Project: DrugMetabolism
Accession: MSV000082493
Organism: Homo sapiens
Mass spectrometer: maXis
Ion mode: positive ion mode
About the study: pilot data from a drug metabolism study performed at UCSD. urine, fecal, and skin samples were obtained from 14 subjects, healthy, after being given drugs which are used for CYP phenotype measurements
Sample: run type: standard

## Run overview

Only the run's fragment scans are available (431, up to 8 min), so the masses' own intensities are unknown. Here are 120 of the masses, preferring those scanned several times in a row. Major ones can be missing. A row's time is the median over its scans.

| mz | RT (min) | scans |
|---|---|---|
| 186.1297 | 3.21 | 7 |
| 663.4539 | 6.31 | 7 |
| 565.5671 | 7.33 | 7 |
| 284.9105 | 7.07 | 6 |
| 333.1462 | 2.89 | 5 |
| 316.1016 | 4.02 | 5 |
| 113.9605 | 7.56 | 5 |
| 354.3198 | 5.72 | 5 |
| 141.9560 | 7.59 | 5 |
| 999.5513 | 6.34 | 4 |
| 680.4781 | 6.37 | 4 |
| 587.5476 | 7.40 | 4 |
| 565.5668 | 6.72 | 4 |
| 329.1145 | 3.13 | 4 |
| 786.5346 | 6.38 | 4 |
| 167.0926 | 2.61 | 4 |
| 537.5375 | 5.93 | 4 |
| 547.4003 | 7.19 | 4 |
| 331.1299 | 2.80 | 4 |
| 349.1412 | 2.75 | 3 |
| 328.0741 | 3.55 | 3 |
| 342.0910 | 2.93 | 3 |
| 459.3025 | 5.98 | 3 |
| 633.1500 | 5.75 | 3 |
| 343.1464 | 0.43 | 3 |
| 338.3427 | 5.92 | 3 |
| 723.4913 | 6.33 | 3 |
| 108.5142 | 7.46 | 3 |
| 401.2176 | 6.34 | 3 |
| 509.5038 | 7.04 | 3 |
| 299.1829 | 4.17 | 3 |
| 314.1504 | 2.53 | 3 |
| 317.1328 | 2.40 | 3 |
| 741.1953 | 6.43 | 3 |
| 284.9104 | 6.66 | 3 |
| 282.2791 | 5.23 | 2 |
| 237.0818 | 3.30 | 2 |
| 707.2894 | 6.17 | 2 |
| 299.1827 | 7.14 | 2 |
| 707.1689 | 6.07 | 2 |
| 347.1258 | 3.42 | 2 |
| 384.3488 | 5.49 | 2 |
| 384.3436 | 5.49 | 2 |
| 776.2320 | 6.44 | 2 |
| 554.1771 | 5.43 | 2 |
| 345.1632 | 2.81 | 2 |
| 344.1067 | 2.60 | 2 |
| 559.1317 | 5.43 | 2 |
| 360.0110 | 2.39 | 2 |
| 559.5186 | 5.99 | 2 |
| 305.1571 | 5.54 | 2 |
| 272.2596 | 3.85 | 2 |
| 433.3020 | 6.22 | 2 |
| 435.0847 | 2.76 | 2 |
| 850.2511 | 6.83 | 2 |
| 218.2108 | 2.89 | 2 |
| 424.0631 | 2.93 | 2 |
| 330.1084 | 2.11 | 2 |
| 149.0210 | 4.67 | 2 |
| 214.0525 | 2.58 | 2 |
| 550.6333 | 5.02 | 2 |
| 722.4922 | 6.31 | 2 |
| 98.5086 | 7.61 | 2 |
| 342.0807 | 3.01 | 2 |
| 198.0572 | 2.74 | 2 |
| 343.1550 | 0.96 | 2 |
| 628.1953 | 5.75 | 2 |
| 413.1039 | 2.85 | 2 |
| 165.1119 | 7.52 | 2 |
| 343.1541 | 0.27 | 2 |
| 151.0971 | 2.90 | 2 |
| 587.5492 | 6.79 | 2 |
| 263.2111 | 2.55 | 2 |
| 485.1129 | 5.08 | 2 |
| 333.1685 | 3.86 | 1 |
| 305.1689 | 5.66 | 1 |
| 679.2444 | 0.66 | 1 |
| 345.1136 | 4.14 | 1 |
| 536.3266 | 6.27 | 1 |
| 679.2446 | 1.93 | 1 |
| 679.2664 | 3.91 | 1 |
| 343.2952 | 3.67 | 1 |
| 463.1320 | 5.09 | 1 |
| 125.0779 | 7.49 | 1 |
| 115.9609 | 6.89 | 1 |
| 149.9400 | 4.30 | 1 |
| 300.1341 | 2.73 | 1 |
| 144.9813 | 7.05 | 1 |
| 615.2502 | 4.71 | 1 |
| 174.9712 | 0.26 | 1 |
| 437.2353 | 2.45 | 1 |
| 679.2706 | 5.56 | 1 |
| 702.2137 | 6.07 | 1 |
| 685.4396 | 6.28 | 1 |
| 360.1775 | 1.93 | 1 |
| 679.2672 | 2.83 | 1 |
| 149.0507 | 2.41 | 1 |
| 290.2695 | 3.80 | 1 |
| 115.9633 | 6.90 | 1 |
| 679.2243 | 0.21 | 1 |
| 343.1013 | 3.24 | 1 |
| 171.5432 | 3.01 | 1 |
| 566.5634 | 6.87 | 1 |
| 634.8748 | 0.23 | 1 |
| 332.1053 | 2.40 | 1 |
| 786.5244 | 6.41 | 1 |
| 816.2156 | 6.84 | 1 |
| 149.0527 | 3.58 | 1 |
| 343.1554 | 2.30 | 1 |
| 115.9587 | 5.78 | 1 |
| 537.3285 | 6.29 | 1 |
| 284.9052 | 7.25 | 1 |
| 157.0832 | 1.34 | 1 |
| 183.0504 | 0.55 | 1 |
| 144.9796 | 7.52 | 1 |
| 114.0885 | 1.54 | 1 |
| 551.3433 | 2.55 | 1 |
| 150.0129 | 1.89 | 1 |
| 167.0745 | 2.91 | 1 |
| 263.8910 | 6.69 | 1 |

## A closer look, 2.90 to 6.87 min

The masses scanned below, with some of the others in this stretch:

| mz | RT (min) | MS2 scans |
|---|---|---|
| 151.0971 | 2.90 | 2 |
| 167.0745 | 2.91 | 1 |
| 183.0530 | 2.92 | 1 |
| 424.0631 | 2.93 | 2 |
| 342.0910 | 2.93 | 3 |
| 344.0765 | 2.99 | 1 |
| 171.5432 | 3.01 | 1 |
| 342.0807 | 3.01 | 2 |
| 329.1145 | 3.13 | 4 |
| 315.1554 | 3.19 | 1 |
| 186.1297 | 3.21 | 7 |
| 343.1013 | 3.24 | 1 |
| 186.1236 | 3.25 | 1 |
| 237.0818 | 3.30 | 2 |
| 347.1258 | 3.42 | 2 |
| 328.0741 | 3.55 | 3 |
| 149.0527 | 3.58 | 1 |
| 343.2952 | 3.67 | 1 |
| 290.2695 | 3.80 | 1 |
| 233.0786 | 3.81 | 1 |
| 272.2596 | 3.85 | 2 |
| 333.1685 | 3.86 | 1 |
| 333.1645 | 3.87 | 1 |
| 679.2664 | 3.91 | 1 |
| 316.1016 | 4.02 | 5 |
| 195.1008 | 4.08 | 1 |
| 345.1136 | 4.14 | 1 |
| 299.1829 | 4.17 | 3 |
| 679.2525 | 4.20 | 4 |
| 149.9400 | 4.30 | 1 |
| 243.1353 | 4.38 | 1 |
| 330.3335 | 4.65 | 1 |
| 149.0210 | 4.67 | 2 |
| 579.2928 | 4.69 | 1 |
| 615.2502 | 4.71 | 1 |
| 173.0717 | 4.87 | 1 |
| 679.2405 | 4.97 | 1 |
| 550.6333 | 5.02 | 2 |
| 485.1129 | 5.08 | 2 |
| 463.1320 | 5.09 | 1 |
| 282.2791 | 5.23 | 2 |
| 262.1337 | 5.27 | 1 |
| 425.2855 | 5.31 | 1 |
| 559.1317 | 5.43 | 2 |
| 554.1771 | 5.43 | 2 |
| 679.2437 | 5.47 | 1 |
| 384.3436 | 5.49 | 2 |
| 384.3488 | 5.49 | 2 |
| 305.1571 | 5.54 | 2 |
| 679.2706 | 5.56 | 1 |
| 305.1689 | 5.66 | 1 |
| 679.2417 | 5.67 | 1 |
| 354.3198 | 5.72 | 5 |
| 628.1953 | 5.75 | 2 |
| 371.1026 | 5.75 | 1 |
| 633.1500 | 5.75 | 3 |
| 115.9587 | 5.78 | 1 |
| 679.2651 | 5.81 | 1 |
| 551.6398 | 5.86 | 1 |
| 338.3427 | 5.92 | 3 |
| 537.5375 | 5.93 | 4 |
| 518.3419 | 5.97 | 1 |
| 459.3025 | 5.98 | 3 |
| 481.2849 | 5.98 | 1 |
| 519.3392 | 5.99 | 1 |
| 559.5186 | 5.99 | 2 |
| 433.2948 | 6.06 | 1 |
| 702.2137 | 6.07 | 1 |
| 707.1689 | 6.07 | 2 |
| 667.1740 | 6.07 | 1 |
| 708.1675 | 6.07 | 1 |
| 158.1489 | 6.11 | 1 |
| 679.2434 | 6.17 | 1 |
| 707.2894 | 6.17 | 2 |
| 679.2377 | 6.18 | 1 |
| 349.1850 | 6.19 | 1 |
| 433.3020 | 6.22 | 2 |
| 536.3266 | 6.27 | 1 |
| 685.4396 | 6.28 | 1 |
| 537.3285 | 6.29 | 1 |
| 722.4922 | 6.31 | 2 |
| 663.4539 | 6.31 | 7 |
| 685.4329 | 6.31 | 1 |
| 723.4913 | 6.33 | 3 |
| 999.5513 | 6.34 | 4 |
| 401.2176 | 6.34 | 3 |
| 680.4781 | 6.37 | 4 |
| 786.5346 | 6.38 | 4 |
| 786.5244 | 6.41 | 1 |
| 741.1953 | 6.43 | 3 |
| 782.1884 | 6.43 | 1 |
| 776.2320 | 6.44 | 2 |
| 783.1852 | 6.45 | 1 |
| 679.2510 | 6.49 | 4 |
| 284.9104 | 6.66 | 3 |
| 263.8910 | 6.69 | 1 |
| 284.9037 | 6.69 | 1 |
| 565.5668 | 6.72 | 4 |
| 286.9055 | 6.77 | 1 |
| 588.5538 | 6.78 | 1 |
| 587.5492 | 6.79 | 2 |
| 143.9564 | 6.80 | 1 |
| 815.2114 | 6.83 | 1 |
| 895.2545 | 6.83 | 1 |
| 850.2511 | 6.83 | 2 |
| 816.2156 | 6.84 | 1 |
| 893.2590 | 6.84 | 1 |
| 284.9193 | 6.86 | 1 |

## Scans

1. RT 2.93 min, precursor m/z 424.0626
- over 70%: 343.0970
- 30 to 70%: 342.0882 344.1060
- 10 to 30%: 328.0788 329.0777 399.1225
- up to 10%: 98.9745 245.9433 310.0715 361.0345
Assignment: Precursor loses SO3 to 344.1060. Candidate ion formulas, none certain: C17H18N3O6S2+ 0.15.

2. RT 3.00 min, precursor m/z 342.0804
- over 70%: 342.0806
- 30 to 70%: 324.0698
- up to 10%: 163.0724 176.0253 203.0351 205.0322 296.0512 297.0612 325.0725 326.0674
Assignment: C18H13ClFN3O, seen as [M+H]+. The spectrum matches alpha-Hydroxymidazolam, c1(Cl)ccc2c(c1)C(c1ccccc1F)=NCc1cnc(CO)n1-2 (MSI level 2). No standard was run, so an isomer is possible.
Fragment ions:
  342.0806 C18H14ClFN3O+ (precursor)
  324.0698 C18H12ClFN3+ loss of H2O

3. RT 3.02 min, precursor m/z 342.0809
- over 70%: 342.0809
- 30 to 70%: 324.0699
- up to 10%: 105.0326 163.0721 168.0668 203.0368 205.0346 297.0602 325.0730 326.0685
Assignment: Neutral formula C18H13ClFN3O ([M+H]+); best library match alpha-Hydroxymidazolam, SMILES c1c(Cl)ccc2c1C(c1ccccc1F)=NCc1cnc(CO)n1-2.
Fragment ions:
  342.0809 C18H14ClFN3O+ (precursor)
  324.0699 C18H12ClFN3+ loss of H2O
  297.0602 C17H11ClFN2+ loss of CH3NO

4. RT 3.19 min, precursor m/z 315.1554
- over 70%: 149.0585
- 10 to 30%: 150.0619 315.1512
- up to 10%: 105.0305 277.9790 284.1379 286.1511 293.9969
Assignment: Likely formula C19H22O4 ([M+H]+, ion C19H23O4+). A better scan would help confirm this. (p = 0.81).
Fragment ions:
  149.0585 C9H9O2+ loss of C10H14O2
Chance of each structure for C19H22O4 [M+H]+:
  Oc1ccc2cc1-c1cc(ccc1O)CCC(O)CC(O)CC2: 0.25
  none of these: 0.75

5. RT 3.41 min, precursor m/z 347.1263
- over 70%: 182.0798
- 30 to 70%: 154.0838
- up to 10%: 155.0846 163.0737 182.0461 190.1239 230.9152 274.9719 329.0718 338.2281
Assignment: Candidate ion formulas, none certain: C17H20ClN4O2+ 0.14.

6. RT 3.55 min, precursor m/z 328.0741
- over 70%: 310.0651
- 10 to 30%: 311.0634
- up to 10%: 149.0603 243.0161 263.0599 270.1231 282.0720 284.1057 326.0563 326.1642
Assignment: Candidate ion formulas, none certain: C10H15N3NaO8+ 0.62. Top candidate: [M+Na]+ of C10H15N3O8. Under C10H15N3NaO8+: fragment formulas: 310.0651 C10H13N3NaO7+, 149.0603 C9H9O2+.

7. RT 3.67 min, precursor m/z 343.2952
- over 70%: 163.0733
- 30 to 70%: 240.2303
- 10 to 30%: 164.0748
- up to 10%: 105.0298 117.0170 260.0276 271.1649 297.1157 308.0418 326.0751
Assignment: The ion is C19H39N2O3+. (p = 0.94). Class: Carboxylic acids and derivatives. A better scan would help confirm this.
Fragment ions:
  240.2303 C15H30NO+ loss of C4H9NO2
  163.0733 C10H11O2+
  105.0298 C2H5N2O3+

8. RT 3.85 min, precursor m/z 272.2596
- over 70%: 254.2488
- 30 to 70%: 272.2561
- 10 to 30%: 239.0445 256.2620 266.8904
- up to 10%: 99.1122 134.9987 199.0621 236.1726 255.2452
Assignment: Best ion formula, uncertain: C16H34NO2+. (p = 0.68).
Fragment ions:
  272.2561 C16H34NO2+ (precursor)
  254.2488 C16H32NO+ loss of H2O

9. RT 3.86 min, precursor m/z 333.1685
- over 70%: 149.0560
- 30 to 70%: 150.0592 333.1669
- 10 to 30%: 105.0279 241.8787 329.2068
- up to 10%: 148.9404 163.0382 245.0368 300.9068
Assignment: Best ion formula, uncertain: C17H26NaO5+. Another ion of the same compound would help confirm this. (p = 0.70).
Fragment ions:
  333.1669 C17H26NaO5+ (precursor)
  163.0382 C9H7O3+
  149.0560 C7H10NaO2+ loss of C10H16O3

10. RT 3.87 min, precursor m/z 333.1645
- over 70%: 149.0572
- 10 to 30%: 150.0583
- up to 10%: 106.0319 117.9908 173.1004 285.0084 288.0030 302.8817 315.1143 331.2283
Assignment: Best ion formula, uncertain: C17H26NaO5+. Another ion of the same compound would help confirm this. (p = 0.69).
Fragment ions:
  149.0572 C7H10NaO2+ loss of C10H16O3

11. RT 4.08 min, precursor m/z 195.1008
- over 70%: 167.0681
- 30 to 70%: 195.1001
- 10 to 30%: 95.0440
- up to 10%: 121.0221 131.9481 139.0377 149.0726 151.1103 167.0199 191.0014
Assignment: Likely formula C11H14O3 ([M+H]+, ion C11H15O3+). (p = 0.92).
Fragment ions:
  195.1001 C11H15O3+ (precursor)
  167.0681 C9H11O3+ loss of C2H4
  151.1103 C10H15O+ loss of CO2
  139.0377 C7H7O3+ loss of C4H8
Chance of each structure for C11H14O3 [M+H]+:
  Butyl paraben, CCCCOC(=O)c1ccc(O)cc1: 0.33
  Ethyl 4-ethoxybenzoate, CCOC(=O)c1ccc(OCC)cc1: 0.12
  none of these: 0.55

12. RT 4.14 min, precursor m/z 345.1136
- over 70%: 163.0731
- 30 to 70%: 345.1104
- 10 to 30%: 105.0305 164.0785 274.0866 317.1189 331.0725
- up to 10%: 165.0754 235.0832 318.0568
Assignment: Precursor loses CO to 317.1189.

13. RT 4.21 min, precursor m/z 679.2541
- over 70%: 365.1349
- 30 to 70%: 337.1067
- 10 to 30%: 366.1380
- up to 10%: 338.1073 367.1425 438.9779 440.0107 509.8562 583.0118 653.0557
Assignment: Candidate ion formulas, none certain: C40H39O10+ 0.32.

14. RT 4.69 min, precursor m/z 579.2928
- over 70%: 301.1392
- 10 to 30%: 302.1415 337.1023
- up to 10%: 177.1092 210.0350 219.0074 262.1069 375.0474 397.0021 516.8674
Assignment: Best ion formula, uncertain: C32H44NaO8+. A better scan would help confirm this. (p = 0.88)

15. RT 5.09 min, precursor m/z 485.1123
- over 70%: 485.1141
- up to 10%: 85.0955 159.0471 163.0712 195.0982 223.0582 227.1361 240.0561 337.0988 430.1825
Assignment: The ion is C23H21F3N2NaO3S+. Another ion of the same compound would help confirm this. (p = 0.90).
Fragment ions:
  485.1141 C23H21F3N2NaO3S+ (precursor)
  159.0471 C7H11O2S+

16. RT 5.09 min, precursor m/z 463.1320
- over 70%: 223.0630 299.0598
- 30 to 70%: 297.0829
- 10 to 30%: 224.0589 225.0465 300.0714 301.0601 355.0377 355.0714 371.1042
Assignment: Reads as siloxane background ion. (p = 0.72)

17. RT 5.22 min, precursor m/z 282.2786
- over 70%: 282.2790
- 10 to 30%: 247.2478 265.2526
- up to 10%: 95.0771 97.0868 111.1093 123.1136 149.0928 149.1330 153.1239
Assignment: Best ion formula, uncertain: C18H36NO+.

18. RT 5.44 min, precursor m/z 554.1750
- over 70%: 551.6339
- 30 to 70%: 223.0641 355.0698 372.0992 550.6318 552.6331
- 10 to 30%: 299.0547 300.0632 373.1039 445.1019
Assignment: Reads as siloxane background ion. A better scan would help confirm this. (p = 0.91)

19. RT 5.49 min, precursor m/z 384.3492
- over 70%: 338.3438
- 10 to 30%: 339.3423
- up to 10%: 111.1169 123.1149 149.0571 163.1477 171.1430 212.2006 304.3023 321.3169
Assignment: Best ion formula, uncertain: C23H46NO3+. (p = 0.55).
Fragment ions:
  338.3438 C22H44NO+ loss of CH2O2
  321.3169 C22H41O+ loss of CH5NO2
  212.2006 C13H26NO+ loss of C10H20O2
  163.1477 C12H19+
  123.1149 C9H15+
  111.1169 C8H15+
Chance of each structure for C23H45NO3 [M+H]+:
  5-(octadecylamino)-5-oxopentanoic acid, CCCCCCCCCCCCCCCCCCNC(=O)CCCC(=O)O: 0.14
  none of these: 0.86

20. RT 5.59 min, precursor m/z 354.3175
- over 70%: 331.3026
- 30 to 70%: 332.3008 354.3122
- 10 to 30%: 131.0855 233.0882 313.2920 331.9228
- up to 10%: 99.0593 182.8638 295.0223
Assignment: Small ions: 131.0855 C10H11+.

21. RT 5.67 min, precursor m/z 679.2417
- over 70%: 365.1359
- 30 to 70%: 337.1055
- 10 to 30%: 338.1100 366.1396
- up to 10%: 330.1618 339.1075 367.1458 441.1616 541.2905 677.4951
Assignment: Candidate ion formulas, none certain: C29H43O18+ 0.34; C36H39O13+ 0.12.

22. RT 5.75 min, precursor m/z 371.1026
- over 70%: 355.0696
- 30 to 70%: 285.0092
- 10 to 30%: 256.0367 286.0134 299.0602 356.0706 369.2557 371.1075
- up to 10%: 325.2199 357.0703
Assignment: Reads as siloxane background ion. (p = 0.61)

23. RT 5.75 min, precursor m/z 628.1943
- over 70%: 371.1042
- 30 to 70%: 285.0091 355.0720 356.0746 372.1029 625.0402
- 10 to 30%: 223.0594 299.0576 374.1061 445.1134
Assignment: Reads as siloxane background ion. A better scan would help confirm this. (p = 0.93)

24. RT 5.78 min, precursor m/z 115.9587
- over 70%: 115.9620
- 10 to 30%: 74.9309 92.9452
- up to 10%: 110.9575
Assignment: Reads as inorganic or metal-containing ion. (p = 0.80)

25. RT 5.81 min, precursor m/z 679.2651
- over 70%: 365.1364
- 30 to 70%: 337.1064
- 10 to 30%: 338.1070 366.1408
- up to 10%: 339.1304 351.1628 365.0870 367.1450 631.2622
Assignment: Candidate ion formulas, none certain: C33H43O15+ 0.10.

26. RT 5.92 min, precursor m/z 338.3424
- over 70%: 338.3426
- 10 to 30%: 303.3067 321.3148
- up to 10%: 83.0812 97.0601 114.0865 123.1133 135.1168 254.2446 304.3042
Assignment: The ion is C22H44NO+.

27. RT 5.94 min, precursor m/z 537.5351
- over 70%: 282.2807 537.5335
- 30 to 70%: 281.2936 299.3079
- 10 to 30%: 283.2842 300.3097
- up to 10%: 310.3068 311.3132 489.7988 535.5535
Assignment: Tentatively N-[2-(hexadecanoylamino)ethyl]hexadecanamide, CCCCCCCCCCCCCCCC(=O)NCCNC(=O)CCCCCCCCCCCCCCC or a related isomer (C34H68N2O2, [M+H]+). (p = 0.65). Class: Fatty Acyls.
Fragment ions:
  537.5335 C34H69N2O2+ (precursor)
  310.3068 C20H40NO+
  282.2807 C18H36NO+
  281.2936 C18H37N2+

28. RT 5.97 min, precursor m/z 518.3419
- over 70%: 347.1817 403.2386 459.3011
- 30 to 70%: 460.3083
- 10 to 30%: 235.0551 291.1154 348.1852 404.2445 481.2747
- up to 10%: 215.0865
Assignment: Likely formula C30H45O4P ([M+NH4]+, ion C30H49NO4P+). (p = 0.71).
Fragment ions:
  459.3011 C28H44O3P+ loss of C2H5NO
  403.2386 C24H36O3P+ loss of C6H13NO
  291.1154 C16H20O3P+
  215.0865 C17H11+
Chance of each structure for C30H45O4P [M+NH4]+:
  CC(=O)OP(Oc1ccc(C(C)(C)C)cc1C(C)(C)C)Oc1ccc(C(C)(C)C)cc1C(C)(C)C (in silico): 0.19
  none of these: 0.81

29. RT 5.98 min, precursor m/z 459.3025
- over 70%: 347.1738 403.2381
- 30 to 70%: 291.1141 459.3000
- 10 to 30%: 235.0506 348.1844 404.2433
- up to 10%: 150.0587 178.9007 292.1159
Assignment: [M+H]+ of C28H43O3P; best candidate, uncertain: bis(2,4-ditert-butylphenyl) hydrogen phosphite, CC(C)(C)c1ccc(OP(O)Oc2ccc(C(C)(C)C)cc2C(C)(C)C)c(C(C)(C)C)c1. (p = 0.51). Class: Benzene and substituted derivatives.
Fragment ions:
  459.3000 C28H44O3P+ (precursor)
  403.2381 C24H36O3P+ loss of C4H8
  347.1738 C20H28O3P+ loss of C8H16
  291.1141 C16H20O3P+ loss of C12H24
  235.0506 C12H12O3P+
Chance of each structure for C28H43O3P [M+H]+:
  bis(2,4-ditert-butylphenyl) hydrogen phosphite, CC(C)(C)c1ccc(OP(O)Oc2ccc(C(C)(C)C)cc2C(C)(C)C)c(C(C)(C)C)c1: 0.51
  bis(2,6-ditert-butylphenyl) hydrogen phosphite, CC(C)(C)c1cccc(C(C)(C)C)c1OP(O)Oc1c(C(C)(C)C)cccc1C(C)(C)C: 0.03
  none of these: 0.46

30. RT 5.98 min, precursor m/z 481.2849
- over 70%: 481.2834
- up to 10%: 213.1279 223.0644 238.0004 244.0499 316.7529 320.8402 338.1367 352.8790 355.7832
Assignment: Appears at about the same time as scan 29, and the two masses fit one molecule, C28H43O3P, as [M+H]+ there and [M+Na]+ here. From this scan alone: Best ion formula, uncertain: C30H38N2NaO2+. Another ion of the same compound would help confirm this.

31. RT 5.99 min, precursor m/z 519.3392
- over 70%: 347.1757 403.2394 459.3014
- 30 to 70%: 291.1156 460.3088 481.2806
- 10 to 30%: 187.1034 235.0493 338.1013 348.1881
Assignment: Best ion formula, uncertain: C30H49NO4P+. The selected precursor is its M+1 isotope peak. (p = 0.68)

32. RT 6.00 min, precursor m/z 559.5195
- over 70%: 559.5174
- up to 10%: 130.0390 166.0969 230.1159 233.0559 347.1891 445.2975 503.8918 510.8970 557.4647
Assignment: Appears at about the same time as scan 27, and together they fit one molecule, C34H68N2O2, as [M+H]+ there and [M+Na]+ here. The ion is then C34H68N2NaO2+.

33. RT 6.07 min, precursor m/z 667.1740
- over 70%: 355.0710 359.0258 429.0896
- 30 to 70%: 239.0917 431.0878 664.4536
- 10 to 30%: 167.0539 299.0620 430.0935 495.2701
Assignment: Reads as siloxane background ion. A better scan would help confirm this. (p = 0.93)

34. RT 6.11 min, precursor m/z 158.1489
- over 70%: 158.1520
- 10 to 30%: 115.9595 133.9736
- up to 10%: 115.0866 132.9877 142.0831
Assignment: Reads as inorganic or metal-containing ion. A better scan would help confirm this. (p = 0.52)

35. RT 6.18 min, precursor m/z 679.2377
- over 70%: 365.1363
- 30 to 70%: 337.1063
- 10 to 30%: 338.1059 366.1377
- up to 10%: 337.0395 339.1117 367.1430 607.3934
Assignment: Candidate ion formulas, none certain: C36H39O13+ 0.26.

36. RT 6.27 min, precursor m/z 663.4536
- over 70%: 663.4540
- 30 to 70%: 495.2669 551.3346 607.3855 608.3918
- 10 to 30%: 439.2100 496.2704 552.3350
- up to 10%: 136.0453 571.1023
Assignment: [M+H]+ of C42H63O4P; best candidate, uncertain: Tris(2,4-di-tert-butylphenyl)phosphate, CC(C)(C)c1ccc(OP(=O)(Oc2ccc(C(C)(C)C)cc2C(C)(C)C)Oc2ccc(C(C)(C)C)cc2C(C)(C)C)c(C(C)(C)C)c1. (p = 0.63). Class: Organic phosphoric acids and derivatives.
Fragment ions:
  663.4540 C42H64O4P+ (precursor)
  607.3855 C38H56O4P+ loss of C4H8
  495.2669 C30H40O4P+ loss of C12H24
Chance of each structure for C42H63O4P [M+H]+:
  Tris(2,4-di-tert-butylphenyl)phosphate, CC(C)(C)c1ccc(OP(=O)(Oc2ccc(C(C)(C)C)cc2C(C)(C)C)Oc2ccc(C(C)(C)C)cc2C(C)(C)C)c(C(C)(C)C)c1: 0.63
  tris(2,6-ditert-butylphenyl) phosphate, CC(C)(C)c1cccc(C(C)(C)C)c1OP(=O)(Oc1c(C(C)(C)C)cccc1C(C)(C)C)Oc1c(C(C)(C)C)cccc1C(C)(C)C: 0.07
  tris(2,5-ditert-butylphenyl) phosphate, CC(C)(C)c1ccc(C(C)(C)C)c(OP(=O)(Oc2cc(C(C)(C)C)ccc2C(C)(C)C)Oc2cc(C(C)(C)C)ccc2C(C)(C)C)c1: 0.03
  none of these: 0.27

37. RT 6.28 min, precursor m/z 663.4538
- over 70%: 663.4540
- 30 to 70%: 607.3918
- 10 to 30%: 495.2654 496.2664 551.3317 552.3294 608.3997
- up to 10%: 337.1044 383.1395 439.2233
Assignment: Tentative: Tris(2,4-di-tert-butylphenyl)phosphate (C42H63O4P, [M+H]+), CC(C)(C)c1ccc(OP(=O)(Oc2ccc(C(C)(C)C)cc2C(C)(C)C)Oc2ccc(C(C)(C)C)cc2C(C)(C)C)c(C(C)(C)C)c1, or a close isomer. Compound class: Organic acids and derivatives / Organic phosphoric acids and derivatives.
Fragment ions:
  663.4540 C42H64O4P+ (precursor)
  607.3918 C38H56O4P+ loss of C4H8
  551.3317 C34H48O4P+ loss of C8H16
  495.2654 C30H40O4P+ loss of C12H24
  383.1395 C22H24O4P+

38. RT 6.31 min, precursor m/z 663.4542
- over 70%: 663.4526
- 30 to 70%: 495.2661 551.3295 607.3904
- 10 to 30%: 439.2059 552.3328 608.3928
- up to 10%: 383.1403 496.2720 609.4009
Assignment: [M+H]+, C42H63O4P, CC(C)(C)c1ccc(OP(=O)(Oc2ccc(C(C)(C)C)cc2C(C)(C)C)Oc2ccc(C(C)(C)C)cc2C(C)(C)C)c(C(C)(C)C)c1, Tris(2,4-di-tert-butylphenyl)phosphate [level 2] Isomers are not excluded. (Organic phosphoric acids and derivatives).
Fragment ions:
  663.4526 C42H64O4P+ (precursor)
  609.4009 C38H58O4P+ loss of C4H6
  607.3904 C38H56O4P+ loss of C4H8
  551.3295 C34H48O4P+ loss of C8H16
  495.2661 C30H40O4P+ loss of C12H24
  439.2059 C26H32O4P+
  383.1403 C22H24O4P+

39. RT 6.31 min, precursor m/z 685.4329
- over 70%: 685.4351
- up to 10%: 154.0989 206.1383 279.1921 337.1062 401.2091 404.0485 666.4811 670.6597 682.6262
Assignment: Comes out with scan 38, and the two masses fit one molecule, C42H63O4P, as [M+H]+ there and [M+Na]+ here. The ion is then C42H63NaO4P+.

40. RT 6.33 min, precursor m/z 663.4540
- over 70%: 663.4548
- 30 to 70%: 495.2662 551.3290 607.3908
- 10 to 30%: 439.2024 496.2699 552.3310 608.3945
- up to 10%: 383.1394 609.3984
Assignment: [M+H]+, C42H63O4P, CC(C)(C)c1ccc(OP(=O)(Oc2ccc(C(C)(C)C)cc2C(C)(C)C)Oc2ccc(C(C)(C)C)cc2C(C)(C)C)c(C(C)(C)C)c1, Tris(2,4-di-tert-butylphenyl)phosphate [level 2]. Compound class: Organic phosphoric acids and derivatives.
Fragment ions:
  663.4548 C42H64O4P+ (precursor)
  607.3908 C38H56O4P+ loss of C4H8
  551.3290 C34H48O4P+ loss of C8H16
  495.2662 C30H40O4P+ loss of C12H24
  439.2024 C26H32O4P+
  383.1394 C22H24O4P+

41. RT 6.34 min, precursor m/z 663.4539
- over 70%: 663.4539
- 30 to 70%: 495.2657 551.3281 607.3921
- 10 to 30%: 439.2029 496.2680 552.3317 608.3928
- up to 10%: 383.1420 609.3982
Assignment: Putatively Tris(2,4-di-tert-butylphenyl)phosphate (C42H63O4P, [M+H]+): CC(C)(C)c1ccc(OP(=O)(Oc2ccc(C(C)(C)C)cc2C(C)(C)C)Oc2ccc(C(C)(C)C)cc2C(C)(C)C)c(C(C)(C)C)c1 Stereochemistry is not determined. Compound class: Organic phosphoric acids and derivatives.
Fragment ions:
  663.4539 C42H64O4P+ (precursor)
  607.3921 C38H56O4P+ loss of C4H8
  551.3281 C34H48O4P+ loss of C8H16
  495.2657 C30H40O4P+ loss of C12H24
  439.2029 C26H32O4P+
  383.1420 C22H24O4P+

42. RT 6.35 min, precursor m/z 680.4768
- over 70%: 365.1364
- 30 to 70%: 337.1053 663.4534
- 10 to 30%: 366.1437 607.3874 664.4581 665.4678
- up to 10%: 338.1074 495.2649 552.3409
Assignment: Elutes with scan 38, and the two masses fit one molecule, C42H63O4P, as [M+H]+ there and [M+NH4]+ here. The ion is then C42H67NO4P+.

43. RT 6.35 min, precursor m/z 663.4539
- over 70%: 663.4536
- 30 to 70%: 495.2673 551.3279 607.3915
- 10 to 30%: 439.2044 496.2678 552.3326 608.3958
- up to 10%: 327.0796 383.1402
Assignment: [M+H]+ of Tris(2,4-di-tert-butylphenyl)phosphate (C42H63O4P); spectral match. CC(C)(C)c1ccc(OP(=O)(Oc2ccc(C(C)(C)C)cc2C(C)(C)C)Oc2ccc(C(C)(C)C)cc2C(C)(C)C)c(C(C)(C)C)c1. Class: Organic phosphoric acids and derivatives.
Fragment ions:
  663.4536 C42H64O4P+ (precursor)
  607.3915 C38H56O4P+ loss of C4H8
  551.3279 C34H48O4P+ loss of C8H16
  495.2673 C30H40O4P+ loss of C12H24
  439.2044 C26H32O4P+
  383.1402 C22H24O4P+

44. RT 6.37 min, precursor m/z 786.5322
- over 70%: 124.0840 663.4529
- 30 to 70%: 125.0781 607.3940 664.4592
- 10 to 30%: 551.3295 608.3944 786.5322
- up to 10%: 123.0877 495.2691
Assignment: Best ion formula, uncertain: C42H77NO10P+. (p = 0.75). Class: Glycerophospholipids. A better scan would help confirm this.
Fragment ions:
  786.5322 C42H77NO10P+ (precursor)
  663.4529 C35H68O9P+ loss of C7H9NO
  607.3940 C31H60O9P+ loss of C11H17NO
  551.3295 C27H52O9P+
  495.2691 C23H44O9P+

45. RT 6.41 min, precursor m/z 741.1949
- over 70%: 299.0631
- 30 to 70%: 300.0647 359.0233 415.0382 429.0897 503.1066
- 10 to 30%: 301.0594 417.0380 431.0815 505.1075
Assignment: Reads as siloxane background ion. (p = 0.95)

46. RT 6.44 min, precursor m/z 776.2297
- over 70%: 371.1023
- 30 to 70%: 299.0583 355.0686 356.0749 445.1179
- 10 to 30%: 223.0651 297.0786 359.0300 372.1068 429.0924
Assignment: Reads as siloxane background ion. A better scan would help confirm this. (p = 0.93)

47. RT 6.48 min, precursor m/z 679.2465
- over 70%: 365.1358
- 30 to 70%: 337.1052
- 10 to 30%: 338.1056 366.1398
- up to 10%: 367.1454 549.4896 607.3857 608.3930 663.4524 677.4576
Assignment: Candidate ion formulas, none certain: C29H43O18+ 0.21.

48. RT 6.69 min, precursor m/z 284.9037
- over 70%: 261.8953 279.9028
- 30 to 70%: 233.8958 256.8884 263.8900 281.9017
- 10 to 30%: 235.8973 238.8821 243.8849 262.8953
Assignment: Reads as inorganic or metal-containing ion. (p = 0.80)

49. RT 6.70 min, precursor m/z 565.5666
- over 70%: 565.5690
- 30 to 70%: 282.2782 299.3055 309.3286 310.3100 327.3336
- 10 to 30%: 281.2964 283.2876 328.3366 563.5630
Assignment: Best ion formula, uncertain: C36H73N2O2+. (p = 0.56).
Fragment ions:
  565.5690 C36H73N2O2+ (precursor)
  327.3336 C20H43N2O+
  310.3100 C20H40NO+
  299.3055 C18H39N2O+
  282.2782 C18H36NO+
  281.2964 C18H37N2+
Chance of each structure for C36H72N2O2 [M+H]+:
  N-[2-(hexadecanoylamino)ethyl]octadecanamide, CCCCCCCCCCCCCCCCCC(=O)NCCNC(=O)CCCCCCCCCCCCCCC: 0.39
  N-[4-(hexadecanoylamino)butyl]hexadecanamide, CCCCCCCCCCCCCCCC(=O)NCCCCNC(=O)CCCCCCCCCCCCCCC: 0.06
  none of these: 0.55

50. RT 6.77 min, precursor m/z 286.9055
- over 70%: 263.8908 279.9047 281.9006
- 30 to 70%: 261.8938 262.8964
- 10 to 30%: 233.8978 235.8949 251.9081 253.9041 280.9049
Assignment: Reads as inorganic or metal-containing ion. (p = 0.80)

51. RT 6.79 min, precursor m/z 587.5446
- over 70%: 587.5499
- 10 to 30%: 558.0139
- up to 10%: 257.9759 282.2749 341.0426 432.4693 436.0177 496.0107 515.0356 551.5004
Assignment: The ion is C36H72N2NaO2+. Another ion of the same compound would help confirm this.

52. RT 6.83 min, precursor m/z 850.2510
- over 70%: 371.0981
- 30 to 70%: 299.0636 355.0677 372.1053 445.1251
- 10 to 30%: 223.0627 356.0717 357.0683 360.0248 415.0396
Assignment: Reads as siloxane background ion. A better scan would help confirm this. (p = 0.93)

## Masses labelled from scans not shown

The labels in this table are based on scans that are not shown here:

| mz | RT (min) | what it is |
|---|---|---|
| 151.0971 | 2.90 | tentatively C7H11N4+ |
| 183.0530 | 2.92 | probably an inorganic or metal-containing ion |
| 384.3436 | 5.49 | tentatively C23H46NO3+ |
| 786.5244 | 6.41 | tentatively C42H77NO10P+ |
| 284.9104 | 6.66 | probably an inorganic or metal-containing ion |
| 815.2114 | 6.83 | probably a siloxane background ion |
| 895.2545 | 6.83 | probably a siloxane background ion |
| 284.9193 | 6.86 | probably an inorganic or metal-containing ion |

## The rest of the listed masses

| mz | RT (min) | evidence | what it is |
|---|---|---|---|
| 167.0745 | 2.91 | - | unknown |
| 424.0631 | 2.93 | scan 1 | unknown |
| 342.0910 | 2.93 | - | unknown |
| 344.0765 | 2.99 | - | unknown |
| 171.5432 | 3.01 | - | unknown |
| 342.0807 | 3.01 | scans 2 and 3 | putatively alpha-Hydroxymidazolam, C18H13ClFN3O [M+H]+ |
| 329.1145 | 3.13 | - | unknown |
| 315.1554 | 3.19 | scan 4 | probably C19H22O4 [M+H]+ |
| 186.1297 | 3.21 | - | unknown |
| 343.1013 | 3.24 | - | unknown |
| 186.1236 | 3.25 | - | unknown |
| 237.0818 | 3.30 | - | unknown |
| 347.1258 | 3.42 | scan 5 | unknown |
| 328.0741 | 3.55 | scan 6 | unknown |
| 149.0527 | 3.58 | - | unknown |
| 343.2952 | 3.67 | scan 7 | probably C19H39N2O3+ |
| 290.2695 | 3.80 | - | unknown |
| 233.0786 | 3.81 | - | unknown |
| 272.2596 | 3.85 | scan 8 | tentatively C16H34NO2+ |
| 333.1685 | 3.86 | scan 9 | tentatively C17H26NaO5+ |
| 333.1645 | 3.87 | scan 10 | tentatively C17H26NaO5+ |
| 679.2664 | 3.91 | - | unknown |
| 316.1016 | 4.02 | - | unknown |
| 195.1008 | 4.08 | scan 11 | probably C11H14O3 [M+H]+ |
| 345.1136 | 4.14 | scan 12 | unknown |
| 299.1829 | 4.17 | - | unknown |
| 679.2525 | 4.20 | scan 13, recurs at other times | unknown (perhaps background, or a peak's tail) |
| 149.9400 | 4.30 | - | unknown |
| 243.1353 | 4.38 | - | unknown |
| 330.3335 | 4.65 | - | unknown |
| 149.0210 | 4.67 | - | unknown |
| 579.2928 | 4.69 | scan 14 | tentatively C32H44NaO8+ |
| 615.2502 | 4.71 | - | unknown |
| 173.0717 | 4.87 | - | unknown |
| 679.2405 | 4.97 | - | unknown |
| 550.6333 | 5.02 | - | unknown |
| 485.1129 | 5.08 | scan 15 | probably C23H21F3N2NaO3S+ |
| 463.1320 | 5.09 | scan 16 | probably a siloxane background ion |
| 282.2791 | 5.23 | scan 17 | tentatively C18H36NO+ |
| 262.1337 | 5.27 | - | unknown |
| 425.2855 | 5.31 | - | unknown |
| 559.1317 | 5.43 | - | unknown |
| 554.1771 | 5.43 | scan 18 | probably a siloxane background ion |
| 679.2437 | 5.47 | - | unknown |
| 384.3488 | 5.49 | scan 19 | tentatively C23H46NO3+ |
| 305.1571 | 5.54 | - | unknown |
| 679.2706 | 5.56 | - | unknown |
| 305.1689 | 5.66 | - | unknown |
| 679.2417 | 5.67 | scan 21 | unknown |
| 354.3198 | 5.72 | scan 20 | unknown |
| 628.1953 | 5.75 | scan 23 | probably a siloxane background ion |
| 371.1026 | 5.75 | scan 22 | probably a siloxane background ion |
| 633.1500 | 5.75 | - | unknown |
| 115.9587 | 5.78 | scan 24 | probably an inorganic or metal-containing ion |
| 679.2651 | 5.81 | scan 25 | unknown |
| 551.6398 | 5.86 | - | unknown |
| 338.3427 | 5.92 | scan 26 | probably C22H44NO+ |
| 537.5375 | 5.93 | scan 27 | tentatively N-[2-(hexadecanoylamino)ethyl]hexadecanamide or an isomer, C34H68N2O2 [M+H]+, usually a lab contaminant |
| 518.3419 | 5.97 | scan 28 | probably C30H45O4P [M+NH4]+ |
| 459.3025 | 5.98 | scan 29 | tentatively bis(2,4-ditert-butylphenyl) hydrogen phosphite, C28H43O3P [M+H]+, usually a lab contaminant |
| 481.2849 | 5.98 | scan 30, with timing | tentatively C30H38N2NaO2+, though it may just be [M+Na]+ of the molecule that gives 459.3025 (C28H43O3P), usually a lab contaminant |
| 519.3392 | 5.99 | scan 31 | perhaps an isotope peak of C30H49NO4P+ |
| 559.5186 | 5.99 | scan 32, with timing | probably [M+Na]+ of the molecule that gives 537.5375 (tentatively N-[2-(hexadecanoylamino)ethyl]hexadecanamide or an isomer), usually a lab contaminant |
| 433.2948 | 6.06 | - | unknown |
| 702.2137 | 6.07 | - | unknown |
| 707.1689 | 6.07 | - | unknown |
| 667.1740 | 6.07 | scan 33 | probably a siloxane background ion |
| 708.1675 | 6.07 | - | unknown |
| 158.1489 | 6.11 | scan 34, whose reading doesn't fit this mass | unknown |
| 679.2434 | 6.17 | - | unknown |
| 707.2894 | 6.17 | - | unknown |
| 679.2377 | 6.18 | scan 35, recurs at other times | unknown (perhaps background, or a peak's tail) |
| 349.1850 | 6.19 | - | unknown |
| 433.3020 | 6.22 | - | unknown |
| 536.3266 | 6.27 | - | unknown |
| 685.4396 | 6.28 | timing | probably [M+Na]+ of the molecule that gives 663.4539 (putatively Tris(2,4-di-tert-butylphenyl)phosphate), usually a lab contaminant |
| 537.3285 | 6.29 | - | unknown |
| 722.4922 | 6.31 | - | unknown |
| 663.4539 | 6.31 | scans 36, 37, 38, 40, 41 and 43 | putatively Tris(2,4-di-tert-butylphenyl)phosphate, C42H63O4P [M+H]+, usually a lab contaminant |
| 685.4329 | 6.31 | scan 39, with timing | probably [M+Na]+ of the molecule that gives 663.4539 (putatively Tris(2,4-di-tert-butylphenyl)phosphate), usually a lab contaminant |
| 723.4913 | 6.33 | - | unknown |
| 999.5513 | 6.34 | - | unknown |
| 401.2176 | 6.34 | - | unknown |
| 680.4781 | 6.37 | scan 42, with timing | probably [M+NH4]+ of the molecule that gives 663.4539 (putatively Tris(2,4-di-tert-butylphenyl)phosphate), usually a lab contaminant |
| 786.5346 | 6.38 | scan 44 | tentatively C42H77NO10P+ |
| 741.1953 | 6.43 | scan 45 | probably a siloxane background ion |
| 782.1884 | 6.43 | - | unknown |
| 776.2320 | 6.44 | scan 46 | probably a siloxane background ion |
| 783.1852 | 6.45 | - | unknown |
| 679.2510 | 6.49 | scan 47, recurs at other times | unknown (perhaps background, or a peak's tail) |
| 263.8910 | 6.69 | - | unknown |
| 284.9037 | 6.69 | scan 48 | probably an inorganic or metal-containing ion |
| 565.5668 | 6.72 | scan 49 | tentatively C36H73N2O2+ |
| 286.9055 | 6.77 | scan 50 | probably an inorganic or metal-containing ion |
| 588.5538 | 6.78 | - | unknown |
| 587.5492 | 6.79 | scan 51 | probably C36H72N2NaO2+ |
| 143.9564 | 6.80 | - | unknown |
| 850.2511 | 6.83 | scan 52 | probably a siloxane background ion |
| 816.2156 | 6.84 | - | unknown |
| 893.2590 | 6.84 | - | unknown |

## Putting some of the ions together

- At 5.93 min, 2 masses probably come from one molecule, tentatively N-[2-(hexadecanoylamino)ethyl]hexadecanamide or an isomer (C34H68N2O2), usually a lab contaminant: 537.5375 [M+H]+ and 559.5186 [M+Na]+.
- At 6.31 min, 4 masses probably come from one molecule, putatively Tris(2,4-di-tert-butylphenyl)phosphate (C42H63O4P), usually a lab contaminant: 663.4539 [M+H]+, 685.4329 [M+Na]+, 685.4396 [M+Na]+ and 680.4781 [M+NH4]+.